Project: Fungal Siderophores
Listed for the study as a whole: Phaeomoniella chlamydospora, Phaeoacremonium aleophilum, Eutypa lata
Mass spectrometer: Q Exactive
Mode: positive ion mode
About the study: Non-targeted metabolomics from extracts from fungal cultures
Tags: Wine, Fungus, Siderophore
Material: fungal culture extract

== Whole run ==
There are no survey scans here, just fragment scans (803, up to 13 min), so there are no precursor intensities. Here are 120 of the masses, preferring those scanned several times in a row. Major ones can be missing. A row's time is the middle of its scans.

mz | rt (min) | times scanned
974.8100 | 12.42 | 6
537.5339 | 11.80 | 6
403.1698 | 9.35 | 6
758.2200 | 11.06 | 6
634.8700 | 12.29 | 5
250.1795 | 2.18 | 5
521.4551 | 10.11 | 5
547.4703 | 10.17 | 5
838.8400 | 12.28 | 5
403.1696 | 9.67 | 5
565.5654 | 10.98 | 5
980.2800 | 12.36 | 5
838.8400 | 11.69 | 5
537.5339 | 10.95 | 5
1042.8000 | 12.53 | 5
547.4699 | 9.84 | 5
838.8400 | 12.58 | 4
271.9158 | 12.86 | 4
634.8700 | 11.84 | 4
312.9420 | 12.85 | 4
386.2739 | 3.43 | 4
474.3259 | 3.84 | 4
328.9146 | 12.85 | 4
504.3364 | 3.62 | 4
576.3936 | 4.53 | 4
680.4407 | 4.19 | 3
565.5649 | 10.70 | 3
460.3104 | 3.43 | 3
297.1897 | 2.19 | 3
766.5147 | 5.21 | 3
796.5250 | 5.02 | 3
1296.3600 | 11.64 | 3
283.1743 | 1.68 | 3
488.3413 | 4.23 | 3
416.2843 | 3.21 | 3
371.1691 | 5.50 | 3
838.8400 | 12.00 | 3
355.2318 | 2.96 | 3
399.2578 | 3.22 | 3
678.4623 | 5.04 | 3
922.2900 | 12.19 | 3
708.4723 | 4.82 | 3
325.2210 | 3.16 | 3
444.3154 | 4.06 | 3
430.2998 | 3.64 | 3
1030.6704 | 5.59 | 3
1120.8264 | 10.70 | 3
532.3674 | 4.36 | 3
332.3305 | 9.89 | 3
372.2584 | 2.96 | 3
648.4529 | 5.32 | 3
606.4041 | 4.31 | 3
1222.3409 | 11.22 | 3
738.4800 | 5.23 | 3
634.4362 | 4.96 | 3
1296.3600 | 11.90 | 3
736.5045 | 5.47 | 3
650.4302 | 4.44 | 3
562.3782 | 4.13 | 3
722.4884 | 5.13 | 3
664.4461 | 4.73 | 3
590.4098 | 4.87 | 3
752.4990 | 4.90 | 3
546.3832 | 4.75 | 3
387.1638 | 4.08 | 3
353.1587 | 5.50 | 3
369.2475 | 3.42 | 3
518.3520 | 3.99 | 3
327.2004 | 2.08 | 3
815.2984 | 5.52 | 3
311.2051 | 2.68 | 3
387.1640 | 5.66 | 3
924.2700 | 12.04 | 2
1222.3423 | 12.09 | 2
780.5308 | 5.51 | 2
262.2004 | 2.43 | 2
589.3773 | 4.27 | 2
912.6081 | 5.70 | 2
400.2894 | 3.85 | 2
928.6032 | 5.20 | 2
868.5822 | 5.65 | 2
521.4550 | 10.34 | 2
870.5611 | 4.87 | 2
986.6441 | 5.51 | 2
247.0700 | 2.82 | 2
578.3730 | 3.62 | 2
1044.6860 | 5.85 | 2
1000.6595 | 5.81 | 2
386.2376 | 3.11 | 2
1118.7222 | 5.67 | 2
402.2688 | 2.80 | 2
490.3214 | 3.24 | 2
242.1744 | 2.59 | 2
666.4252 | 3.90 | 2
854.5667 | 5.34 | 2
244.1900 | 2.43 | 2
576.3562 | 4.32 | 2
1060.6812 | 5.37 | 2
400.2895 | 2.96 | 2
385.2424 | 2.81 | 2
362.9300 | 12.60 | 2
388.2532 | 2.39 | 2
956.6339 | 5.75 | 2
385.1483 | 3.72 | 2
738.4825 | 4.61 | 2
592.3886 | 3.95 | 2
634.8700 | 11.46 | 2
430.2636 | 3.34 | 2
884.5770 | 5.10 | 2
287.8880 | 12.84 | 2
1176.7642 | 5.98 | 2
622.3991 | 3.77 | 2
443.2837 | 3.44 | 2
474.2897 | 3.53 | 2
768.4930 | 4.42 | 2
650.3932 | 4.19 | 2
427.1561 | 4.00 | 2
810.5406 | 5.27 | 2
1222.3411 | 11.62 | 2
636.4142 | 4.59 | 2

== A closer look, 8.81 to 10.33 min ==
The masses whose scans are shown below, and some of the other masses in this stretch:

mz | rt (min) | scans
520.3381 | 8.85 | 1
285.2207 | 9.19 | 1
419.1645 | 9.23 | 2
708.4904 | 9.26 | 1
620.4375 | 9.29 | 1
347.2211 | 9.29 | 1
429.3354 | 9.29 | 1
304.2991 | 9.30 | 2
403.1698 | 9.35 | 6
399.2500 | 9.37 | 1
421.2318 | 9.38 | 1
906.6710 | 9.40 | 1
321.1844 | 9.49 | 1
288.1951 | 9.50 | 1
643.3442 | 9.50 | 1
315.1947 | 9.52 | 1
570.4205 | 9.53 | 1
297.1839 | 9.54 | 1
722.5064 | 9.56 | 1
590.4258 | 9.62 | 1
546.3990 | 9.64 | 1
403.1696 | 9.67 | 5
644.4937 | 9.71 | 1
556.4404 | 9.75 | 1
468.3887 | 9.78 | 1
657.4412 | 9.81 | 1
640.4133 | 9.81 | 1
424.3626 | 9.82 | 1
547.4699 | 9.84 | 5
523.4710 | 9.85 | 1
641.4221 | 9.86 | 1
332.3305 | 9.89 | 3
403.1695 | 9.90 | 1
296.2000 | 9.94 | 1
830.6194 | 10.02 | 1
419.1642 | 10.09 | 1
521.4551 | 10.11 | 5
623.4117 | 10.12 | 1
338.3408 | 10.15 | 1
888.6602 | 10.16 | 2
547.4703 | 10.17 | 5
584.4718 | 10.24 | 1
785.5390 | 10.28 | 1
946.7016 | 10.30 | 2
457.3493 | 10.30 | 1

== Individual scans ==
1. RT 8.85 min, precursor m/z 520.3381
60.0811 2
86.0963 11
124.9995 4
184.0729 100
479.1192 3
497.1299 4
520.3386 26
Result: C26H51NO7P+; most likely C26H50NO7P as [M+H]+. No structure assigned. Confidence 0.94. Class: Glycerophospholipids.
Peak assignments:
86.0963 C5H12N+
124.9995 C2H6O4P+
184.0729 C5H15NO4P+
520.3386 C26H51NO7P+ precursor

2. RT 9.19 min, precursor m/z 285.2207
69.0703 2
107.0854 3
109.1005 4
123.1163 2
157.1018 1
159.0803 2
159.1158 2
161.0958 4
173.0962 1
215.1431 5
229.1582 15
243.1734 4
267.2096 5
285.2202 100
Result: Composition C20H29O+; not identified further. Confidence 1.00.
Peak assignments:
69.0703 C5H9+
107.0854 C8H11+
109.1005 C8H13+
123.1163 C9H15+
157.1018 C12H13+
159.0803 C11H11O+
159.1158 C12H15+
161.0958 C11H13O+
173.0962 C12H13O+
215.1431 C15H19O+
229.1582 C16H21O+
243.1734 C17H23O+
267.2096 C20H27+
285.2202 C20H29O+ precursor

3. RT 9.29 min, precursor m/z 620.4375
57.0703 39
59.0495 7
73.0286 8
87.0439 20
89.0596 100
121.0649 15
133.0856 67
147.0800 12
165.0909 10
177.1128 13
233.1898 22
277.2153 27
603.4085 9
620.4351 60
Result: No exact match. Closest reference: Nonoxynol-9, CCCCCCCCCc1ccc(OCCOCCOCCOCCOCCOCCOCCOCCOCCO)cc1 ([M+NH4]+ 634.4525), shifted by -14.0157 (-CH2). Likely C32H58O10, observed as [M+NH4]+. Likely change: one CH2 fewer (demethylated form or lower homolog). The formula is firmer than the structure.
Peak assignments:
57.0703 C4H9+
73.0286 C3H5O2+
87.0439 C4H7O2+
89.0596 C4H9O2+
121.0649 C8H9O+
147.0800 C10H11O+
165.0909 C10H13O2+
233.1898 C16H25O+
277.2153 C18H29O2+
603.4085 C32H59O10+
620.4351 C32H62NO10+ precursor

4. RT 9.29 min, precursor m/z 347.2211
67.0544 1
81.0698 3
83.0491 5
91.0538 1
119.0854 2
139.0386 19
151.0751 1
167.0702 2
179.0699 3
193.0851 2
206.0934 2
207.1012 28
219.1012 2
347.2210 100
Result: C21H31O4+; most likely C21H30O4 as [M+H]+. No structure assigned. Confidence 0.75.
Peak assignments:
67.0544 C5H7+
81.0698 C6H9+
83.0491 C5H7O+
91.0538 C7H7+
119.0854 C9H11+
139.0386 C7H7O3+
151.0751 C9H11O2+
167.0702 C9H11O3+
179.0699 C10H11O3+
193.0851 C11H13O3+
207.1012 C12H15O3+
219.1012 C13H15O3+
347.2210 C21H31O4+ precursor

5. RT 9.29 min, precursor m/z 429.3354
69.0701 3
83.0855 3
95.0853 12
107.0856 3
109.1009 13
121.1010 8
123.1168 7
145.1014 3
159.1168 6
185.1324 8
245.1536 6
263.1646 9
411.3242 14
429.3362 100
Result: Composition C28H45O3+; not identified further. Confidence 0.99.
Peak assignments:
69.0701 C5H9+
83.0855 C6H11+
95.0853 C7H11+
107.0856 C8H11+
109.1009 C8H13+
121.1010 C9H13+
123.1168 C9H15+
145.1014 C11H13+
159.1168 C12H15+
185.1324 C14H17+
245.1536 C16H21O2+
263.1646 C16H23O3+
411.3242 C28H43O2+
429.3362 C28H45O3+ precursor

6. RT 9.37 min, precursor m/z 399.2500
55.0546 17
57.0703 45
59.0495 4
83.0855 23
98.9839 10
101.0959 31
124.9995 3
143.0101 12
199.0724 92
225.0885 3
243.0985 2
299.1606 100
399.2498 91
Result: Tri(butoxyethyl)phosphate, C18H39O7P, [M+H]+, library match (level 2). SMILES CCCCOCCOP(=O)(OCCOCCCC)OCCOCCCC.
Peak assignments:
55.0546 C4H7+
57.0703 C4H9+
59.0495 C3H7O+
83.0855 C6H11+
98.9839 H4O4P+
101.0959 C6H13O+
124.9995 C2H6O4P+
143.0101 C2H8O5P+
199.0724 C6H16O5P+
225.0885 C8H18O5P+
243.0985 C8H20O6P+
299.1606 C12H28O6P+
399.2498 C18H40O7P+ precursor

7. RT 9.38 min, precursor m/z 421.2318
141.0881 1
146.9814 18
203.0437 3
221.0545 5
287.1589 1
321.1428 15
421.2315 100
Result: Elutes with scan 6, and together they fit one molecule, C18H39O7P, as [M+H]+ there and [M+Na]+ here. The ion is then C18H39NaO7P+.
Peak assignments:
141.0881 C6H14NaO2+
146.9814 C2H5NaO4P+
203.0437 C6H13NaO4P+
221.0545 C6H15NaO5P+
321.1428 C12H27NaO6P+
421.2315 C18H39NaO7P+ precursor
Chance of each structure for C18H39O7P [M+Na]+:
Tri(butoxyethyl)phosphate, CCCCOCCOP(=O)(OCCOCCCC)OCCOCCCC (0.17)
something else (0.83)

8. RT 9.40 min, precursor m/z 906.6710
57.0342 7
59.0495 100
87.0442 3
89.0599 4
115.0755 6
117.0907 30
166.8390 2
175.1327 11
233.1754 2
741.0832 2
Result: [M+NH4]+ of C45H92O16, probably CC(O)COC(C)COC(C)COC(C)COC(C)COC(C)COC(C)COC(C)COC(C)COC(C)COC(C)COC(C)COC(C)COC(C)COC(C)CO. Confidence 0.78. Class: Organooxygen compounds.
Peak assignments:
57.0342 C3H5O+
59.0495 C3H7O+
115.0755 C6H11O2+
117.0907 C6H13O2+
175.1327 C9H19O3+
Chance of each structure for C45H92O16 [M+NH4]+:
CC(O)COC(C)COC(C)COC(C)COC(C)COC(C)COC(C)COC(C)COC(C)COC(C)COC(C)COC(C)COC(C)COC(C)COC(C)CO (0.78)
something else (0.22)

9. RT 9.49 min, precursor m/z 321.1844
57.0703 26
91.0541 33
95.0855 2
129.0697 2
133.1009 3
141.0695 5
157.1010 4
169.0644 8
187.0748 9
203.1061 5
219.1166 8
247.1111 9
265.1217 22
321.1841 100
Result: C22H25O2+; most likely C22H24O2 as [M+H]+. No structure assigned. Confidence 0.93.
Peak assignments:
57.0703 C4H9+
91.0541 C7H7+
95.0855 C7H11+
129.0697 C10H9+
141.0695 C11H9+
157.1010 C12H13+
169.0644 C12H9O+
187.0748 C12H11O2+
203.1061 C13H15O2+
219.1166 C17H15+
247.1111 C18H15O+
265.1217 C18H17O2+
321.1841 C22H25O2+ precursor

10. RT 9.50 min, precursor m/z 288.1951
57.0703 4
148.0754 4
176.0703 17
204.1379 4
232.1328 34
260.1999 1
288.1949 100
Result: Composition C18H26NO2+; not identified further. Confidence 1.00.
Peak assignments:
57.0703 C4H9+
148.0754 C9H10NO+
176.0703 C10H10NO2+
204.1379 C13H18NO+
232.1328 C14H18NO2+
288.1949 C18H26NO2+ precursor

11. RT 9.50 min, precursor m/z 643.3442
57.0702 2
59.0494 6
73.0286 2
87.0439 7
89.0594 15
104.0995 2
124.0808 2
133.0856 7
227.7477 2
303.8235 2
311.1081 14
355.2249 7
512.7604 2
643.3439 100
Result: C34H52NaO10+; most likely C34H52O10 as [M+Na]+. No structure assigned. Confidence 0.72.
Peak assignments:
57.0702 C4H9+
59.0494 C3H7O+
73.0286 C3H5O2+
87.0439 C4H7O2+
643.3439 C34H52NaO10+ precursor

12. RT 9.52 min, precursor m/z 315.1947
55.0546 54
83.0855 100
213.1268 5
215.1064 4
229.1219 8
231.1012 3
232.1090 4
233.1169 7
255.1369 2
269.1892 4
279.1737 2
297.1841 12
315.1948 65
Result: Composition C20H27O3+; not identified further. Confidence 1.00.
Peak assignments:
55.0546 C4H7+
83.0855 C6H11+
213.1268 C15H17O+
229.1219 C15H17O2+
233.1169 C14H17O3+
297.1841 C20H25O2+
315.1948 C20H27O3+ precursor

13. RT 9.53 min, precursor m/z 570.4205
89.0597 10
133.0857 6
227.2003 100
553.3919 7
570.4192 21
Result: Likely CCCCCCCCCCCC(=O)OCCOCCOCCOCCOCCOCCOCCOCCO or a close isomer (C28H56O10, [M+NH4]+). Confidence 0.77. Class: Fatty Acyls.
Peak assignments:
89.0597 C4H9O2+
227.2003 C14H27O2+
553.3919 C28H57O10+
570.4192 C28H60NO10+ precursor

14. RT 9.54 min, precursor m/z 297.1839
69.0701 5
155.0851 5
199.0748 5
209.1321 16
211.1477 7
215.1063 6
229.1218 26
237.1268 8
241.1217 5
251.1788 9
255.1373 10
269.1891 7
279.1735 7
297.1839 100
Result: Composition C20H25O2+; not identified further. Confidence 1.00.
Peak assignments:
69.0701 C5H9+
155.0851 C12H11+
199.0748 C13H11O2+
209.1321 C16H17+
211.1477 C16H19+
215.1063 C14H15O2+
229.1218 C15H17O2+
237.1268 C17H17O+
241.1217 C16H17O2+
251.1788 C19H23+
255.1373 C17H19O2+
269.1891 C19H25O+
279.1735 C20H23O+
297.1839 C20H25O2+ precursor

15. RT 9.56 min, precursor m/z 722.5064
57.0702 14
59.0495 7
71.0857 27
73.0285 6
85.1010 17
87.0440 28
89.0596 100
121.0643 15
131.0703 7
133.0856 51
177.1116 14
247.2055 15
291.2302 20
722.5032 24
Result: Tentatively CCCCCCCCCc1ccc(OCCOCCOCCOCCOCCOCCOCCOCCOCCOCCOCCO)cc1 or a related isomer (C37H68O12, [M+NH4]+). Confidence 0.53. Class: Phenol ethers.
Peak assignments:
57.0702 C4H9+
59.0495 C3H7O+
71.0857 C5H11+
73.0285 C3H5O2+
85.1010 C6H13+
87.0440 C4H7O2+
89.0596 C4H9O2+
121.0643 C8H9O+
131.0703 C6H11O3+
247.2055 C17H27O+
291.2302 C19H31O2+
722.5032 C37H72NO12+ precursor
Chance of each structure for C37H68O12 [M+NH4]+:
CCCCCCCCCc1ccc(OCCOCCOCCOCCOCCOCCOCCOCCOCCOCCOCCO)cc1 (0.37)
CCCCCCC(C)(C)c1ccc(OCCOCCOCCOCCOCCOCCOCCOCCOCCOCCOCCO)cc1 (0.11)
CCC(C)CCC(CC)c1ccc(OCCOCCOCCOCCOCCOCCOCCOCCOCCOCCOCCO)cc1 (0.06)
something else (0.46)

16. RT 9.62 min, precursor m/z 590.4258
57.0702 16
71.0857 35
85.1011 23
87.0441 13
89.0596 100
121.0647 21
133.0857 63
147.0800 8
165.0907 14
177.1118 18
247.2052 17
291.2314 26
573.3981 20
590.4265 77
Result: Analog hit: Nonoxynol-9 | CCCCCCCCCc1ccc(OCCOCCOCCOCCOCCOCCOCCOCCOCCO)cc1 | [M+NH4]+ | delta -44.0262 | -C2H4O. Ion C31H60NO9+, neutral C31H56O9.
Peak assignments:
57.0702 C4H9+
71.0857 C5H11+
85.1011 C6H13+
87.0441 C4H7O2+
121.0647 C8H9O+
147.0800 C10H11O+
165.0907 C10H13O2+
247.2052 C17H27O+
291.2314 C19H31O2+
573.3981 C31H57O9+
590.4265 C31H60NO9+ precursor

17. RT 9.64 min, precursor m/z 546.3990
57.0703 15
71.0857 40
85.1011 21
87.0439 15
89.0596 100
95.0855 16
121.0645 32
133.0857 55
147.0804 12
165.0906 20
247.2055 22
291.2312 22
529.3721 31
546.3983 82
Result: Tentatively CCCCCCCCCc1ccc(OCCOCCOCCOCCOCCOCCOCCO)cc1 (C29H52O8, [M+NH4]+). Confidence 0.54.
Peak assignments:
57.0703 C4H9+
71.0857 C5H11+
85.1011 C6H13+
87.0439 C4H7O2+
95.0855 C7H11+
121.0645 C8H9O+
147.0804 C10H11O+
165.0906 C10H13O2+
247.2055 C17H27O+
291.2312 C19H31O2+
529.3721 C29H53O8+
546.3983 C29H56NO8+ precursor
Chance of each structure for C29H52O8 [M+NH4]+:
CCCCCCCCCc1ccc(OCCOCCOCCOCCOCCOCCOCCO)cc1 (0.54)
CCCCCCC(C)(C)c1ccc(OCCOCCOCCOCCOCCOCCOCCO)cc1 (0.09)
CCC(C)CCC(CC)c1ccc(OCCOCCOCCOCCOCCOCCOCCO)cc1 (0.04)
something else (0.33)

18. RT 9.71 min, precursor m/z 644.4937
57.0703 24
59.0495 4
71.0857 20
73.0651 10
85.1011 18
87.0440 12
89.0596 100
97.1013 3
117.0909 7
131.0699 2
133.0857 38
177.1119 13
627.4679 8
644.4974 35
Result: Tentatively CCCCCCCCCCCCOCCOCCOCCOCCOCCOCCOCCOCCOCCOCCO or a related isomer (C32H66O11, [M+NH4]+). Confidence 0.52. Class: Organooxygen compounds.
Peak assignments:
57.0703 C4H9+
71.0857 C5H11+
73.0651 C4H9O+
85.1011 C6H13+
87.0440 C4H7O2+
89.0596 C4H9O2+
117.0909 C6H13O2+
627.4679 C32H67O11+
644.4974 C32H70NO11+ precursor

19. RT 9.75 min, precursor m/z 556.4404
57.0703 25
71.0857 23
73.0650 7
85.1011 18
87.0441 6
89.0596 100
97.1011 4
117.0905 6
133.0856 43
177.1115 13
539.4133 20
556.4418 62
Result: Tentatively Octaethylene glycol monododecyl ether, CCCCCCCCCCCCOCCOCCOCCOCCOCCOCCOCCOCCO or a related isomer (C28H58O9, [M+NH4]+). Confidence 0.60.
Peak assignments:
57.0703 C4H9+
71.0857 C5H11+
73.0650 C4H9O+
85.1011 C6H13+
87.0441 C4H7O2+
89.0596 C4H9O2+
97.1011 C7H13+
117.0905 C6H13O2+
539.4133 C28H59O9+
556.4418 C28H62NO9+ precursor

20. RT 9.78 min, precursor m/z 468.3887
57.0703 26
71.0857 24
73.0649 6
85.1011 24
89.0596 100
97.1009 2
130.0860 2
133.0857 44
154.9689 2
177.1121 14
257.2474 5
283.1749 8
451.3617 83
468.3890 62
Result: Tentatively Hexaethylene glycol monododecyl ether, CCCCCCCCCCCCOCCOCCOCCOCCOCCOCCO or a related isomer (C24H50O7, [M+NH4]+). Confidence 0.66. Class: Organooxygen compounds.
Peak assignments:
57.0703 C4H9+
71.0857 C5H11+
73.0649 C4H9O+
85.1011 C6H13+
257.2474 C16H33O2+
283.1749 C12H27O7+
451.3617 C24H51O7+
468.3890 C24H54NO7+ precursor

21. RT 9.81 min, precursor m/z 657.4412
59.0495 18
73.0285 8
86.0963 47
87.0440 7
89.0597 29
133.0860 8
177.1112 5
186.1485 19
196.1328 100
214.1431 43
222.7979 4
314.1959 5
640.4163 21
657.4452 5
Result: [M+NH4]+ of C33H57N3O9: Enniatin B, CC(C)C1OC(=O)C(C(C)C)N(C)C(=O)C(C(C)C)OC(=O)C(C(C)C)N(C)C(=O)C(C(C)C)OC(=O)C(C(C)C)N(C)C1=O, or an isomer much like it. Confidence 0.99. Class: Peptidomimetics.
Peak assignments:
59.0495 C3H7O+
73.0285 C3H5O2+
86.0963 C5H12N+
87.0440 C4H7O2+
186.1485 C10H20NO2+
196.1328 C11H18NO2+
214.1431 C11H20NO3+
314.1959 C16H28NO5+
640.4163 C33H58N3O9+
657.4452 C33H61N4O9+ precursor
Chance of each structure for C33H57N3O9 [M+NH4]+:
Enniatin B, CC(C)C1OC(=O)C(C(C)C)N(C)C(=O)C(C(C)C)OC(=O)C(C(C)C)N(C)C(=O)C(C(C)C)OC(=O)C(C(C)C)N(C)C1=O (0.35)
something else (0.65)

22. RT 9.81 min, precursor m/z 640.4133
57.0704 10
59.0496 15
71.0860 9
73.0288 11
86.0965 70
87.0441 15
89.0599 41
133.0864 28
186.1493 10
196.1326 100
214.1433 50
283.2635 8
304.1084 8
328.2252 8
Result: Elutes with scan 21, and the two masses fit one molecule, C33H57N3O9, as [M+NH4]+ there and [M+H]+ here. C33H57N3O9, seen as [M+H]+; assigned to Enniatin B, CC(C)C1OC(=O)C(C(C)C)N(C)C(=O)C(C(C)C)OC(=O)C(C(C)C)N(C)C(=O)C(C(C)C)OC(=O)C(C(C)C)N(C)C1=O. Confidence 0.90. Class: Peptidomimetics.
Peak assignments:
57.0704 C4H9+
59.0496 C3H7O+
71.0860 C5H11+
73.0288 C3H5O2+
86.0965 C5H12N+
87.0441 C4H7O2+
186.1493 C10H20NO2+
196.1326 C11H18NO2+
214.1433 C11H20NO3+
283.2635 C18H35O2+
304.1084 C18H14N3O2+
Chance of each structure for C33H57N3O9 [M+H]+:
Enniatin B, CC(C)C1OC(=O)C(C(C)C)N(C)C(=O)C(C(C)C)OC(=O)C(C(C)C)N(C)C(=O)C(C(C)C)OC(=O)C(C(C)C)N(C)C1=O (0.90)
something else (0.10)

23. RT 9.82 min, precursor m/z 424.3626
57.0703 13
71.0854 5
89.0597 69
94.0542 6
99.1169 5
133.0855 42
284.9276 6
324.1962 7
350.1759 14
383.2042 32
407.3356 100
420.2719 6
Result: Likely Laureth-5, CCCCCCCCCCCCOCCOCCOCCOCCOCCO or a close isomer (C22H46O6, [M+NH4]+). Confidence 0.72. Class: Organooxygen compounds.
Peak assignments:
57.0703 C4H9+
71.0854 C5H11+
99.1169 C7H15+
407.3356 C22H47O6+

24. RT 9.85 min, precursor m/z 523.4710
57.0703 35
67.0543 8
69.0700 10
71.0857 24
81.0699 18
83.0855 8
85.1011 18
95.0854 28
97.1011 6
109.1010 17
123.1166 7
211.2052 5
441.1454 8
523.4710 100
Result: C33H63O4+; most likely C33H64O5 as [M+H-H2O]+. No structure assigned. Confidence 0.94. Class: Glycerolipids.
Peak assignments:
57.0703 C4H9+
67.0543 C5H7+
69.0700 C5H9+
71.0857 C5H11+
81.0699 C6H9+
83.0855 C6H11+
85.1011 C6H13+
95.0854 C7H11+
97.1011 C7H13+
109.1010 C8H13+
123.1166 C9H15+
211.2052 C14H27O+
523.4710 C33H63O4+ precursor

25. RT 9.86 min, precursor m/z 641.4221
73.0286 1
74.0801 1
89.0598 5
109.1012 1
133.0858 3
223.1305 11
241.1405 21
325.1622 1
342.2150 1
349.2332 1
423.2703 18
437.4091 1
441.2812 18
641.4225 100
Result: [M+H]+ of C33H57N3O9, probably Enniatin B, CC(C)C1OC(=O)C(C(C)C)N(C)C(=O)C(C(C)C)OC(=O)C(C(C)C)N(C)C(=O)C(C(C)C)OC(=O)C(C(C)C)N(C)C1=O. Confidence 0.83. Class: Peptidomimetics. The selected precursor is its M+1 isotope peak.

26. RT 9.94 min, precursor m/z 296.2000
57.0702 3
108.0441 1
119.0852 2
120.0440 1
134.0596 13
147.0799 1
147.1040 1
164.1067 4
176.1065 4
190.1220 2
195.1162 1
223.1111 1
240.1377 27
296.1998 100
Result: Composition C20H26NO+; not identified further. Confidence 1.00.
Peak assignments:
57.0702 C4H9+
108.0441 C6H6NO+
119.0852 C9H11+
120.0440 C7H6NO+
134.0596 C8H8NO+
164.1067 C10H14NO+
176.1065 C11H14NO+
190.1220 C12H16NO+
223.1111 C16H15O+
240.1377 C16H18NO+
296.1998 C20H26NO+ precursor

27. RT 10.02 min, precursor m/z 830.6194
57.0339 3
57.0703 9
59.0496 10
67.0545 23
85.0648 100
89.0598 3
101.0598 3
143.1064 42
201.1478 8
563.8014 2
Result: By mass alone: 67.0545 C5H7+, 59.0496 C3H7O+, 57.0703 C4H9+.

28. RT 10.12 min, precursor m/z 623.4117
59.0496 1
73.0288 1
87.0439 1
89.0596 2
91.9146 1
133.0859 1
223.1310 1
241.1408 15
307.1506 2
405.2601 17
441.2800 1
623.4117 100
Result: Ranked ion formulas (unconfirmed): C35H59O9+ 0.08. By mass alone: 89.0596 C4H9O2+.

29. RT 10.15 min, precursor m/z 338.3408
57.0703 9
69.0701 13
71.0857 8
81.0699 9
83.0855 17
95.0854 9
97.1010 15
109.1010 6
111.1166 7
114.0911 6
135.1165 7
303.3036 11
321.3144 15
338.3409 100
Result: C22H44NO+; most likely C22H43NO as [M+H]+. No structure assigned. Confidence 0.96. Class: Fatty Acyls.
Peak assignments:
57.0703 C4H9+
69.0701 C5H9+
71.0857 C5H11+
81.0699 C6H9+
83.0855 C6H11+
95.0854 C7H11+
97.1010 C7H13+
109.1010 C8H13+
111.1166 C8H15+
114.0911 C6H12NO+
135.1165 C10H15+
303.3036 C22H39+
321.3144 C22H41O+
338.3409 C22H44NO+ precursor

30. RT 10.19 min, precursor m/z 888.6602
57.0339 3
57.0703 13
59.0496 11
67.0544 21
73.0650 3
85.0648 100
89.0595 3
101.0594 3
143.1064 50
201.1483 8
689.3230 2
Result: By mass alone: 67.0544 C5H7+, 59.0496 C3H7O+, 57.0703 C4H9+.

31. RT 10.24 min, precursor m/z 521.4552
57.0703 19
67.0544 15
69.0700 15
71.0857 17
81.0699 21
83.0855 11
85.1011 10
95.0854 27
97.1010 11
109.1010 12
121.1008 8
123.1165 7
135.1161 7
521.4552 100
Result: C33H61O4+; most likely C33H62O5 as [M+H-H2O]+. No structure assigned. Confidence 0.93.
Peak assignments:
57.0703 C4H9+
67.0544 C5H7+
69.0700 C5H9+
71.0857 C5H11+
81.0699 C6H9+
83.0855 C6H11+
85.1011 C6H13+
95.0854 C7H11+
97.1010 C7H13+
109.1010 C8H13+
121.1008 C9H13+
123.1165 C9H15+
135.1161 C10H15+
521.4552 C33H61O4+ precursor

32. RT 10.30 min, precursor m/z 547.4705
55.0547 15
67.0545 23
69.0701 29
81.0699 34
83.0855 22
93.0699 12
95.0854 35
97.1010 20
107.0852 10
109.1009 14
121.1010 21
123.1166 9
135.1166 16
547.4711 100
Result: Composition C35H63O4+; not identified further. Confidence 0.99. Class: Glycerolipids.
Peak assignments:
55.0547 C4H7+
67.0545 C5H7+
69.0701 C5H9+
81.0699 C6H9+
83.0855 C6H11+
93.0699 C7H9+
95.0854 C7H11+
97.1010 C7H13+
107.0852 C8H11+
109.1009 C8H13+
121.1010 C9H13+
123.1166 C9H15+
135.1166 C10H15+
547.4711 C35H63O4+ precursor

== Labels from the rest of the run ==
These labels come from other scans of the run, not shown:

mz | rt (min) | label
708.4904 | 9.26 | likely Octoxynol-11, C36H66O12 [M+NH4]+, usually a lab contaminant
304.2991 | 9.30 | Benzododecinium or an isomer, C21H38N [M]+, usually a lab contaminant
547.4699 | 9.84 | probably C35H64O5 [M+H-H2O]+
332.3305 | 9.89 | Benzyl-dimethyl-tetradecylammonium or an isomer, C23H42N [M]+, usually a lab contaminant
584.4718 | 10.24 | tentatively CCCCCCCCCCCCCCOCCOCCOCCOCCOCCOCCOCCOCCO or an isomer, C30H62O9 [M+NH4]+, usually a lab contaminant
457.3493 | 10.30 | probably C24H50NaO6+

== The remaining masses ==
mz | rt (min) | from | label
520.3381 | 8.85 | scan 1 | probably C26H50NO7P [M+H]+
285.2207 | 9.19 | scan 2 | C20H29O+
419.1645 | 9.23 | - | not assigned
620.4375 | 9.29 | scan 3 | probably C32H58O10 [M+NH4]+
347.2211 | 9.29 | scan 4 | probably C21H30O4 [M+H]+
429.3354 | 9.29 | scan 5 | C28H45O3+
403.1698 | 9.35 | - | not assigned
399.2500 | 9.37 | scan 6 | putatively Tri(butoxyethyl)phosphate, C18H39O7P [M+H]+, usually a lab contaminant
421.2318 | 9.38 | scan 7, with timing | probably [M+Na]+ of the molecule that gives 399.2500 (putatively Tri(butoxyethyl)phosphate), usually a lab contaminant
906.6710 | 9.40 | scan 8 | likely CC(O)COC(C)COC(C)COC(C)COC(C)COC(C)COC(C)COC(C)COC(C)COC(C)COC(C)COC(C)COC(C)COC(C)COC(C)CO, C45H92O16 [M+NH4]+, usually a lab contaminant
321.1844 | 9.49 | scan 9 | probably C22H24O2 [M+H]+
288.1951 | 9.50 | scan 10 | C18H26NO2+
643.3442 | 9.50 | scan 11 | probably C34H52O10 [M+Na]+
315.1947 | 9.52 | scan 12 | C20H27O3+
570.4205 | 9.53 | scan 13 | likely CCCCCCCCCCCC(=O)OCCOCCOCCOCCOCCOCCOCCOCCO or an isomer, C28H56O10 [M+NH4]+, usually a lab contaminant
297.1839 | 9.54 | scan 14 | C20H25O2+
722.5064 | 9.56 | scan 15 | tentatively CCCCCCCCCc1ccc(OCCOCCOCCOCCOCCOCCOCCOCCOCCOCCOCCO)cc1 or an isomer, C37H68O12 [M+NH4]+, usually a lab contaminant
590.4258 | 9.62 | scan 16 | probably C31H56O9 [M+NH4]+
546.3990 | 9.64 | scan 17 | tentatively CCCCCCCCCc1ccc(OCCOCCOCCOCCOCCOCCOCCO)cc1, C29H52O8 [M+NH4]+, usually a lab contaminant
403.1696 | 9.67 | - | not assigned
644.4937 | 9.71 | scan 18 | tentatively CCCCCCCCCCCCOCCOCCOCCOCCOCCOCCOCCOCCOCCOCCO or an isomer, C32H66O11 [M+NH4]+, usually a lab contaminant
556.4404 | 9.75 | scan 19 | tentatively Octaethylene glycol monododecyl ether or an isomer, C28H58O9 [M+NH4]+, usually a lab contaminant
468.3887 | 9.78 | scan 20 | tentatively Hexaethylene glycol monododecyl ether or an isomer, C24H50O7 [M+NH4]+, usually a lab contaminant
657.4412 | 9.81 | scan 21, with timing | probably [M+NH4]+ of the molecule that gives 640.4133 (Enniatin B)
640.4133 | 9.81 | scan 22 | Enniatin B, C33H57N3O9 [M+H]+
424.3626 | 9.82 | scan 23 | likely Laureth-5 or an isomer, C22H46O6 [M+NH4]+, usually a lab contaminant
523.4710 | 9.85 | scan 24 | probably C33H64O5 [M+H-H2O]+
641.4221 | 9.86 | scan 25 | perhaps an isotope peak of C33H58N3O9+
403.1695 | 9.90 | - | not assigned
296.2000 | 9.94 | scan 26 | C20H26NO+
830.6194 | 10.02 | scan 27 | not assigned
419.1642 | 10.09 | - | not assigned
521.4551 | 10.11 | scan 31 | probably C33H62O5 [M+H-H2O]+
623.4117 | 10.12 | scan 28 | not assigned
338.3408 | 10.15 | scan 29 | probably C22H43NO [M+H]+
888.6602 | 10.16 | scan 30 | not assigned
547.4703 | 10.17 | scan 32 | C35H63O4+
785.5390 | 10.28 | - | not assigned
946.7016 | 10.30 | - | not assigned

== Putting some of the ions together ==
- At 9.37 min, 2 masses probably come from one molecule, putatively Tri(butoxyethyl)phosphate (C18H39O7P), usually a lab contaminant: 399.2500 [M+H]+ and 421.2318 [M+Na]+.
- At 9.81 min, 2 masses probably come from one molecule, Enniatin B (C33H57N3O9): 640.4133 [M+H]+ and 657.4412 [M+NH4]+.